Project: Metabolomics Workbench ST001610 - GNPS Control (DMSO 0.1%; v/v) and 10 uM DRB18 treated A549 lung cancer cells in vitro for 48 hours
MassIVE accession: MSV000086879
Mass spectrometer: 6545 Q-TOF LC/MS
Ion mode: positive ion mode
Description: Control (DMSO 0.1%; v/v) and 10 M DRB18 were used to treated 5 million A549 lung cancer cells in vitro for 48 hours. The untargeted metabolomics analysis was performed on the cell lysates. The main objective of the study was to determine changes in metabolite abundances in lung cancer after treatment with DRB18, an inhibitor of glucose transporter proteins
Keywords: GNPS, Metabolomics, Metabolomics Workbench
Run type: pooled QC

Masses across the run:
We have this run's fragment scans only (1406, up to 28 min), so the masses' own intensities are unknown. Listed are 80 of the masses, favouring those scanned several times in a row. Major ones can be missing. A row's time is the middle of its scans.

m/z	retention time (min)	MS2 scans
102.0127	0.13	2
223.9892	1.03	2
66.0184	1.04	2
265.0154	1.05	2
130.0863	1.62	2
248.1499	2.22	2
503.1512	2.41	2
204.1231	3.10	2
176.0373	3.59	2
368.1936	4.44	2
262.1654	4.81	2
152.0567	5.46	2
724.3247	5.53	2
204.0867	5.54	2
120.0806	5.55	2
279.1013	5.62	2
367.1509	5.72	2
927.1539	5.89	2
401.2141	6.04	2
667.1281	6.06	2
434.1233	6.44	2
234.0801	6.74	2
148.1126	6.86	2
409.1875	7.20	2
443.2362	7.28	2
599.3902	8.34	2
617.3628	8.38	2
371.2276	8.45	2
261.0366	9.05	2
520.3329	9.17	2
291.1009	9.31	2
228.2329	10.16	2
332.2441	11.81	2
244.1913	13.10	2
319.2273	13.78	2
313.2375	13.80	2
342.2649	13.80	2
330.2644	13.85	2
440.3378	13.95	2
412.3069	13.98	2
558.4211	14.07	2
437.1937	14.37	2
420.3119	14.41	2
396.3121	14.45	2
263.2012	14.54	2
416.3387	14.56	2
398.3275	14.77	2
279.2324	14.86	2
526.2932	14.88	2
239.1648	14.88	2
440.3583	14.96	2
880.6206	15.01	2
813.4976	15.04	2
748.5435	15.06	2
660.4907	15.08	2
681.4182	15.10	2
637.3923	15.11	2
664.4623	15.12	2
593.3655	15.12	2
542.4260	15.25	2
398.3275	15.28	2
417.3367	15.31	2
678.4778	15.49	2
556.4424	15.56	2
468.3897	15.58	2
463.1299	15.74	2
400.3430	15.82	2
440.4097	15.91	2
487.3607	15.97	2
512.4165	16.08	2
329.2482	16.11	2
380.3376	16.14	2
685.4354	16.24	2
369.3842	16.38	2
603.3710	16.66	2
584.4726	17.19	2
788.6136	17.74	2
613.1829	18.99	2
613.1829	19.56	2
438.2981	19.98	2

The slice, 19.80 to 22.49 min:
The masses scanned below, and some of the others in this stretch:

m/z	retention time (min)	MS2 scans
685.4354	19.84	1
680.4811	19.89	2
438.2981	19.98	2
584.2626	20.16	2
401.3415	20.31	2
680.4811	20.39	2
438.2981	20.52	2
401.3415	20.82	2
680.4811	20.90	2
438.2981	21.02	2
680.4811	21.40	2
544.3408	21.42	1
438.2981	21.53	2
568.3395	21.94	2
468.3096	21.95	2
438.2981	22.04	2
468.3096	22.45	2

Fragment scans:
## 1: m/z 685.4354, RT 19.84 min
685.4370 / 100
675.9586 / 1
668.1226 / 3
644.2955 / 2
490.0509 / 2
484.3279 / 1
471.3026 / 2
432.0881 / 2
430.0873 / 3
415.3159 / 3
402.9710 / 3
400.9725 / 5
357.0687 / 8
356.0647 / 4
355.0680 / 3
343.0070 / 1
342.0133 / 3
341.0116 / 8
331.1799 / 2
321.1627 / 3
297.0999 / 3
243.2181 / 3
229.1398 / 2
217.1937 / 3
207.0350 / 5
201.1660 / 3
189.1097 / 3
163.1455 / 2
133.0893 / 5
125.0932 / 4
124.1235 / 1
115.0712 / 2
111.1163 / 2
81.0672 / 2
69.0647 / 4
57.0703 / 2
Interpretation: Composition C42H63NaO4P+; not identified further. Another ion of the same compound would help confirm this.

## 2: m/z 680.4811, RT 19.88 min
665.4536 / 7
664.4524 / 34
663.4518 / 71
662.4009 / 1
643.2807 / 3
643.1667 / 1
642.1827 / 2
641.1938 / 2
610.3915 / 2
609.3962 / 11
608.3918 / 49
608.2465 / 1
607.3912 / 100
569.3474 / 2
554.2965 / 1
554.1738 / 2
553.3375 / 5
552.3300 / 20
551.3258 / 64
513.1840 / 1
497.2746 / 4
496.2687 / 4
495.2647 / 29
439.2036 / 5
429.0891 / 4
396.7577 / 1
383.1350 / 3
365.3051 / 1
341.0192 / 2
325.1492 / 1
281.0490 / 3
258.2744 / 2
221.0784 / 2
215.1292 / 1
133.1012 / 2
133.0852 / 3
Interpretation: Likely Tris(2,4-di-tert-butylphenyl)phosphate, CC(C)(C)c1ccc(OP(=O)(Oc2ccc(C(C)(C)C)cc2C(C)(C)C)Oc2ccc(C(C)(C)C)cc2C(C)(C)C)c(C(C)(C)C)c1 or a close isomer (C42H63O4P, [M+NH4]+). (p = 0.85). Likely class: Organic phosphoric acids and derivatives.
Candidates for C42H63O4P [M+NH4]+, with the chance of each: Tris(2,4-di-tert-butylphenyl)phosphate, CC(C)(C)c1ccc(OP(=O)(Oc2ccc(C(C)(C)C)cc2C(C)(C)C)Oc2ccc(C(C)(C)C)cc2C(C)(C)C)c(C(C)(C)C)c1 (40%); not listed (60%)
Peak assignments: 439.2036 C26H32O4P+; 495.2647 C30H40O4P+ (C12H27N lost); 551.3258 C34H48O4P+ (C8H19N lost); 607.3912 C38H56O4P+ (C4H11N lost); 663.4518 C42H64O4P+ (NH3 lost)

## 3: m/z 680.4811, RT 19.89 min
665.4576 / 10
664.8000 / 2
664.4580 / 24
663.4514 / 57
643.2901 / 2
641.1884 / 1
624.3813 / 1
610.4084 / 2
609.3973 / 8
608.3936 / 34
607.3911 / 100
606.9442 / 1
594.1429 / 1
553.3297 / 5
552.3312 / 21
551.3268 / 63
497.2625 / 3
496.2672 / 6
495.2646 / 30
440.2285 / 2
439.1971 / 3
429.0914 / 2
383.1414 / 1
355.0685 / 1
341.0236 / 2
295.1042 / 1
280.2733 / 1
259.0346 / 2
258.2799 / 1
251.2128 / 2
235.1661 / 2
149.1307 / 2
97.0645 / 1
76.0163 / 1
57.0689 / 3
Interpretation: Likely Tris(2,4-di-tert-butylphenyl)phosphate, CC(C)(C)c1ccc(OP(=O)(Oc2ccc(C(C)(C)C)cc2C(C)(C)C)Oc2ccc(C(C)(C)C)cc2C(C)(C)C)c(C(C)(C)C)c1 or a close isomer (C42H63O4P, [M+NH4]+). (p = 0.85). Likely class: Organic phosphoric acids and derivatives.
Candidates for C42H63O4P [M+NH4]+, with the chance of each: Tris(2,4-di-tert-butylphenyl)phosphate, CC(C)(C)c1ccc(OP(=O)(Oc2ccc(C(C)(C)C)cc2C(C)(C)C)Oc2ccc(C(C)(C)C)cc2C(C)(C)C)c(C(C)(C)C)c1 (40%); not listed (60%)
Peak assignments: 495.2646 C30H40O4P+ (C12H27N lost); 551.3268 C34H48O4P+ (C8H19N lost); 607.3911 C38H56O4P+ (C4H11N lost); 663.4514 C42H64O4P+ (NH3 lost); 665.4576 C41H64NO4P+•

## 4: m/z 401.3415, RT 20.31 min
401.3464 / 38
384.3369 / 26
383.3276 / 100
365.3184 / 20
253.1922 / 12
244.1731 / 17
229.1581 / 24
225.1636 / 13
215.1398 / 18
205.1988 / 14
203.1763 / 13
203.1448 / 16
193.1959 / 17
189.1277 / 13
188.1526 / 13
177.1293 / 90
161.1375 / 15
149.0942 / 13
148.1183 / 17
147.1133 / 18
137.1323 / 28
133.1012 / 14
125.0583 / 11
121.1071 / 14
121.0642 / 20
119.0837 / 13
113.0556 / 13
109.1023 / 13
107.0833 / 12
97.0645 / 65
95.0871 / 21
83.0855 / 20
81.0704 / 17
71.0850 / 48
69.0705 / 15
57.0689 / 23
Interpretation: Composition C27H45O2+; not identified further.

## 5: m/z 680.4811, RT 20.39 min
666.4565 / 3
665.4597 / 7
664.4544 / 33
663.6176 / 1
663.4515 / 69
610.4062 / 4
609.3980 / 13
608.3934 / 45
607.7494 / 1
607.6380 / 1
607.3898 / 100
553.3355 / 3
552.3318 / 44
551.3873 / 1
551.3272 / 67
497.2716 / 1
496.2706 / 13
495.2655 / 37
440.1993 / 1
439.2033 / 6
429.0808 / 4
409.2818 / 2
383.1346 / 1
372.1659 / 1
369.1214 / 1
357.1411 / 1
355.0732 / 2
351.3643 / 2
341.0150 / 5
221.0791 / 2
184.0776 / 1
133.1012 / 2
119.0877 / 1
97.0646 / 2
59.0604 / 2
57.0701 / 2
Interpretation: Likely Tris(2,4-di-tert-butylphenyl)phosphate, CC(C)(C)c1ccc(OP(=O)(Oc2ccc(C(C)(C)C)cc2C(C)(C)C)Oc2ccc(C(C)(C)C)cc2C(C)(C)C)c(C(C)(C)C)c1 or a close isomer (C42H63O4P, [M+NH4]+). (p = 0.86). Likely class: Organic phosphoric acids and derivatives.
Candidates for C42H63O4P [M+NH4]+, with the chance of each: Tris(2,4-di-tert-butylphenyl)phosphate, CC(C)(C)c1ccc(OP(=O)(Oc2ccc(C(C)(C)C)cc2C(C)(C)C)Oc2ccc(C(C)(C)C)cc2C(C)(C)C)c(C(C)(C)C)c1 (40%); not listed (60%)
Peak assignments: 439.2033 C26H32O4P+; 495.2655 C30H40O4P+ (C12H27N lost); 551.3272 C34H48O4P+ (C8H19N lost); 607.3898 C38H56O4P+ (C4H11N lost); 663.4515 C42H64O4P+ (NH3 lost)

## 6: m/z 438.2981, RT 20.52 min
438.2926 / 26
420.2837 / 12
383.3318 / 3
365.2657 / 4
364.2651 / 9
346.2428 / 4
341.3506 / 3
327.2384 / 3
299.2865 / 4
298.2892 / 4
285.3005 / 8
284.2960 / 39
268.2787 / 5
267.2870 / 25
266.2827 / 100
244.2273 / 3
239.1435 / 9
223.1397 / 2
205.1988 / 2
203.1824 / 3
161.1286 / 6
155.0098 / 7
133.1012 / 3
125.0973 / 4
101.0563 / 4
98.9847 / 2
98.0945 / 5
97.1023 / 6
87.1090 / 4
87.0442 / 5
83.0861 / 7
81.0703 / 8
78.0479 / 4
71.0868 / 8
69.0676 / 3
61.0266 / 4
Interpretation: Best ion formula, uncertain: C21H45NO6P+. This scan alone may not settle the call.

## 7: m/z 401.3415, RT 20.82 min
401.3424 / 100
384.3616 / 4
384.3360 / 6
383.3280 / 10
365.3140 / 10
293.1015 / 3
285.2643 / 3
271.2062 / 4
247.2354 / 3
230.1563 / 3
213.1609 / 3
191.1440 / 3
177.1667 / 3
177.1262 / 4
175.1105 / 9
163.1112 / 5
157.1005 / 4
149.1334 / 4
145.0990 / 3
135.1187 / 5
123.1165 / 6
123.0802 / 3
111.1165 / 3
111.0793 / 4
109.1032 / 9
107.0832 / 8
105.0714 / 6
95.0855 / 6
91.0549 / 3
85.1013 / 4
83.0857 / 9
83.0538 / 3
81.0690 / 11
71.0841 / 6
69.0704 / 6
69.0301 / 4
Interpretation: Composition C27H45O2+; not identified further.

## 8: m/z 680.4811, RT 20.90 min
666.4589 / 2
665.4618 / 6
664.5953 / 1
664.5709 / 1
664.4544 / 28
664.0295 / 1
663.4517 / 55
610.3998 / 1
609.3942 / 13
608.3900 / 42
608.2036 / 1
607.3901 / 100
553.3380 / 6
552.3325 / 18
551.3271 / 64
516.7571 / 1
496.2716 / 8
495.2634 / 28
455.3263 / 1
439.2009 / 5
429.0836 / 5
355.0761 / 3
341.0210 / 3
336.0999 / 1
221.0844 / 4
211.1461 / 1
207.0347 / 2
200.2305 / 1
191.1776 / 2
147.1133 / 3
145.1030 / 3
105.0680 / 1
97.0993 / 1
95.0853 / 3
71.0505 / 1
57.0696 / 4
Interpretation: Likely Tris(2,4-di-tert-butylphenyl)phosphate, CC(C)(C)c1ccc(OP(=O)(Oc2ccc(C(C)(C)C)cc2C(C)(C)C)Oc2ccc(C(C)(C)C)cc2C(C)(C)C)c(C(C)(C)C)c1 or a close isomer (C42H63O4P, [M+NH4]+). (p = 0.85). Likely class: Organic phosphoric acids and derivatives.
Candidates for C42H63O4P [M+NH4]+, with the chance of each: Tris(2,4-di-tert-butylphenyl)phosphate, CC(C)(C)c1ccc(OP(=O)(Oc2ccc(C(C)(C)C)cc2C(C)(C)C)Oc2ccc(C(C)(C)C)cc2C(C)(C)C)c(C(C)(C)C)c1 (39%); not listed (61%)
Peak assignments: 57.0696 C4H9+; 495.2634 C30H40O4P+ (C12H27N lost); 551.3271 C34H48O4P+ (C8H19N lost); 607.3901 C38H56O4P+ (C4H11N lost); 663.4517 C42H64O4P+ (NH3 lost)

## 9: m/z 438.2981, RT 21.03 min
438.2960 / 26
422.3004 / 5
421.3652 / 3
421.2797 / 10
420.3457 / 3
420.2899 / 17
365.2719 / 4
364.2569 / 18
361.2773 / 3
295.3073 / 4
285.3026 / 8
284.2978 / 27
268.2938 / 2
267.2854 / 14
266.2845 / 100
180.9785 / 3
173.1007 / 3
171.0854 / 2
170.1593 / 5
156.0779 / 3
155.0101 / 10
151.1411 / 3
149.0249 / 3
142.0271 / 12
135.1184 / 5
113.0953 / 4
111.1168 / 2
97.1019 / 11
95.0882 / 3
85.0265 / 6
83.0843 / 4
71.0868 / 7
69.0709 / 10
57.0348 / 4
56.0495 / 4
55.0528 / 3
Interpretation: Best ion formula, uncertain: C21H45NO6P+. This spectrum alone may not be enough to confirm it. (p = 0.57).
Peak assignments: 56.0495 C3H6N+; 97.1019 C7H13+; 113.0953 C7H13O+; 142.0271 C2H9NO4P+; 155.0101 C3H8O5P+; 266.2845 C18H36N+ (C3H9O6P lost); 438.2960 C21H45NO6P+ (precursor)

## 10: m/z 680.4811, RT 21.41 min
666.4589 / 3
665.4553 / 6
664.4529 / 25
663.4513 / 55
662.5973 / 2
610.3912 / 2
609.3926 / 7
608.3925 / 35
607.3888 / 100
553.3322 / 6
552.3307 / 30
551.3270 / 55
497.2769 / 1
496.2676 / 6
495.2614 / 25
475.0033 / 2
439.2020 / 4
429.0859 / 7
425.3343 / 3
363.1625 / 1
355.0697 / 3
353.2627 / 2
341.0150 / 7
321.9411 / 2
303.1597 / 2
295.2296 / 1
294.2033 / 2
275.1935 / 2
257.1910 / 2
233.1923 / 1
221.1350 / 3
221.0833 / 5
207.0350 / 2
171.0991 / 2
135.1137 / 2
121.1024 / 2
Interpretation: Likely Tris(2,4-di-tert-butylphenyl)phosphate, CC(C)(C)c1ccc(OP(=O)(Oc2ccc(C(C)(C)C)cc2C(C)(C)C)Oc2ccc(C(C)(C)C)cc2C(C)(C)C)c(C(C)(C)C)c1 or a close isomer (C42H63O4P, [M+NH4]+). (p = 0.84). Likely class: Organic phosphoric acids and derivatives.
Candidates for C42H63O4P [M+NH4]+, with the chance of each: Tris(2,4-di-tert-butylphenyl)phosphate, CC(C)(C)c1ccc(OP(=O)(Oc2ccc(C(C)(C)C)cc2C(C)(C)C)Oc2ccc(C(C)(C)C)cc2C(C)(C)C)c(C(C)(C)C)c1 (39%); not listed (61%)
Peak assignments: 439.2020 C26H32O4P+; 551.3270 C34H48O4P+ (C8H19N lost); 607.3888 C38H56O4P+ (C4H11N lost); 663.4513 C42H64O4P+ (NH3 lost)

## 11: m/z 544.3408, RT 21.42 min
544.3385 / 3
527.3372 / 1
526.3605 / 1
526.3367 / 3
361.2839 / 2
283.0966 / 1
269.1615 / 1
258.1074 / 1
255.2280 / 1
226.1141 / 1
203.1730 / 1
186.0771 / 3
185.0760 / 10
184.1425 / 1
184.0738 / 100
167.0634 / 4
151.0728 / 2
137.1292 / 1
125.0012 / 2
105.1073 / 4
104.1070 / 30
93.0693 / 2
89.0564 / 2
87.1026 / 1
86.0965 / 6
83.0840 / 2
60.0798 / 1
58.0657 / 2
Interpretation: Lipid: LPC 20:4 (C28H50NO7P, [M+H]+).
Peak assignments: 86.0965 C5H12N+; 104.1070 C5H14NO+; 184.0738 C5H15NO4P+; 544.3385 C28H51NO7P+ (precursor)

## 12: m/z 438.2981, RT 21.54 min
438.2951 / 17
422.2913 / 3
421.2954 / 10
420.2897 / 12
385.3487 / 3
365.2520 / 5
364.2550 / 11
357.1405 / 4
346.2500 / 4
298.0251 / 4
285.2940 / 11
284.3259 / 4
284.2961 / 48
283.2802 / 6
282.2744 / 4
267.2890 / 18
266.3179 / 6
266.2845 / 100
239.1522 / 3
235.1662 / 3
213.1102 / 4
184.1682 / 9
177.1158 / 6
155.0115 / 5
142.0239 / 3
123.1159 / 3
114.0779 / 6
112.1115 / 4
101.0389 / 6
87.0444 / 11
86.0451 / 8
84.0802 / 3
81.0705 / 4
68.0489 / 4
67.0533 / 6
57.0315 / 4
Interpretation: Fragments with one fitting formula: 101.0389 C8H5+, 87.0444 C4H7O2+.

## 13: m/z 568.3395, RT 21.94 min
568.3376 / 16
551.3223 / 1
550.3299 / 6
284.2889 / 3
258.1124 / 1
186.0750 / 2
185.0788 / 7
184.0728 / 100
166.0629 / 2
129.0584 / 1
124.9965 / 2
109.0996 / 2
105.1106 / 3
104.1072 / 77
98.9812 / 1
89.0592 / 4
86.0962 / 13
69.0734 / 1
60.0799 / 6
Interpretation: Fragments are those of a lysophosphatidylcholine. Mass fits LPC 22:6, C30H50NO7P, as [M+H]+. Double-bond position and branching are not determined.
Peak assignments: 60.0799 C3H10N+; 86.0962 C5H12N+; 104.1072 C5H14NO+; 184.0728 C5H15NO4P+; 550.3299 C30H49NO6P+ (H2O lost); 568.3376 C30H51NO7P+ (precursor)

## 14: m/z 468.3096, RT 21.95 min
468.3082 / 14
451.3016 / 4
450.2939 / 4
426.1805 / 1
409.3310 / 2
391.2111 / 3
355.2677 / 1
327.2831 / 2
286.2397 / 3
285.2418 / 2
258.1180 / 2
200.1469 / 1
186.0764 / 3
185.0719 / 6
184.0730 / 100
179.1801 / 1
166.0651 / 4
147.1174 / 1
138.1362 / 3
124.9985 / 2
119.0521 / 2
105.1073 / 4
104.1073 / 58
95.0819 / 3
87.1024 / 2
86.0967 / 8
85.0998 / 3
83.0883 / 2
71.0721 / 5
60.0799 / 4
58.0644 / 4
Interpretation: Level 3: LPC 14:0 | C22H46NO7P | [M+H]+.
Peak assignments: 58.0644 C3H8N+; 60.0799 C3H10N+; 86.0967 C5H12N+; 104.1073 C5H14NO+; 166.0651 C12H8N+; 184.0730 C5H15NO4P+; 468.3082 C22H47NO7P+ (precursor)

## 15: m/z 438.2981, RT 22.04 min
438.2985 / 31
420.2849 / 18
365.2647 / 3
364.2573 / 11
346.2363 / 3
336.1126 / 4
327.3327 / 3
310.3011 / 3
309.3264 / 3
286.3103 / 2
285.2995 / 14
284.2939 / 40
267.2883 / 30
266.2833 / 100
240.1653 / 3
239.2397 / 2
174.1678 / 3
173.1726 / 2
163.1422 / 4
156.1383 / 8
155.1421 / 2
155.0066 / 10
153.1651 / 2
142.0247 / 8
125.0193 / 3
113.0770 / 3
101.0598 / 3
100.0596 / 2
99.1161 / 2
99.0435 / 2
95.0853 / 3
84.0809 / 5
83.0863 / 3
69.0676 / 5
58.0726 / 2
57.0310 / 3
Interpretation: Best ion formula, uncertain: C21H45NO6P+. This spectrum alone may not be enough to confirm it. (p = 0.56).
Peak assignments: 84.0809 C5H10N+; 156.1383 C9H18NO+; 266.2833 C18H36N+ (C3H9O6P lost); 284.2939 C18H38NO+ (C3H7O5P lost); 438.2985 C21H45NO6P+ (precursor)

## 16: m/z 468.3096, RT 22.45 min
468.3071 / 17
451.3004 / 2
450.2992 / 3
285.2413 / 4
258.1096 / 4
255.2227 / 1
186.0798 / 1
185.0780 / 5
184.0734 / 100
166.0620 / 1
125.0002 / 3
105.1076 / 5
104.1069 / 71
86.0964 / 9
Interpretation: Level 3: LPC 14:0 | C22H46NO7P | [M+H]+.
Peak assignments: 86.0964 C5H12N+; 104.1069 C5H14NO+; 184.0734 C5H15NO4P+; 258.1096 C8H21NO6P+; 285.2413 C17H33O3+ (C5H14NO4P lost); 468.3071 C22H47NO7P+ (precursor)

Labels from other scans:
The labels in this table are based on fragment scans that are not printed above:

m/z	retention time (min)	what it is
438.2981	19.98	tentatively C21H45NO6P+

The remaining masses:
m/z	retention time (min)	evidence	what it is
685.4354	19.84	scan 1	probably C42H63NaO4P+
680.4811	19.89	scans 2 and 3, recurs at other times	likely Tris(2,4-di-tert-butylphenyl)phosphate or an isomer, C42H63O4P [M+NH4]+, usually a lab contaminant (perhaps background, or a peak's tail)
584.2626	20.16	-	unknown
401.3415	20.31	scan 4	probably C27H45O2+
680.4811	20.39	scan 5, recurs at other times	likely Tris(2,4-di-tert-butylphenyl)phosphate or an isomer, C42H63O4P [M+NH4]+, usually a lab contaminant (perhaps background, or a peak's tail)
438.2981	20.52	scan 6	tentatively C21H45NO6P+
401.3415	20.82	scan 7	probably C27H45O2+
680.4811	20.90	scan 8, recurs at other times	likely Tris(2,4-di-tert-butylphenyl)phosphate or an isomer, C42H63O4P [M+NH4]+, usually a lab contaminant (perhaps background, or a peak's tail)
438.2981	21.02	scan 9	tentatively C21H45NO6P+
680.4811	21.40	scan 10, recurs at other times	likely Tris(2,4-di-tert-butylphenyl)phosphate or an isomer, C42H63O4P [M+NH4]+, usually a lab contaminant (perhaps background, or a peak's tail)
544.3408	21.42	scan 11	LPC 20:4, C28H50NO7P [M+H]+
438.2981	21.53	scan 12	unknown
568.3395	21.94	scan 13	LPC 22:6, C30H50NO7P [M+H]+
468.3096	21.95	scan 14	LPC 14:0, C22H46NO7P [M+H]+
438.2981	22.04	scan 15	tentatively C21H45NO6P+
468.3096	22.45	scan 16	LPC 14:0, C22H46NO7P [M+H]+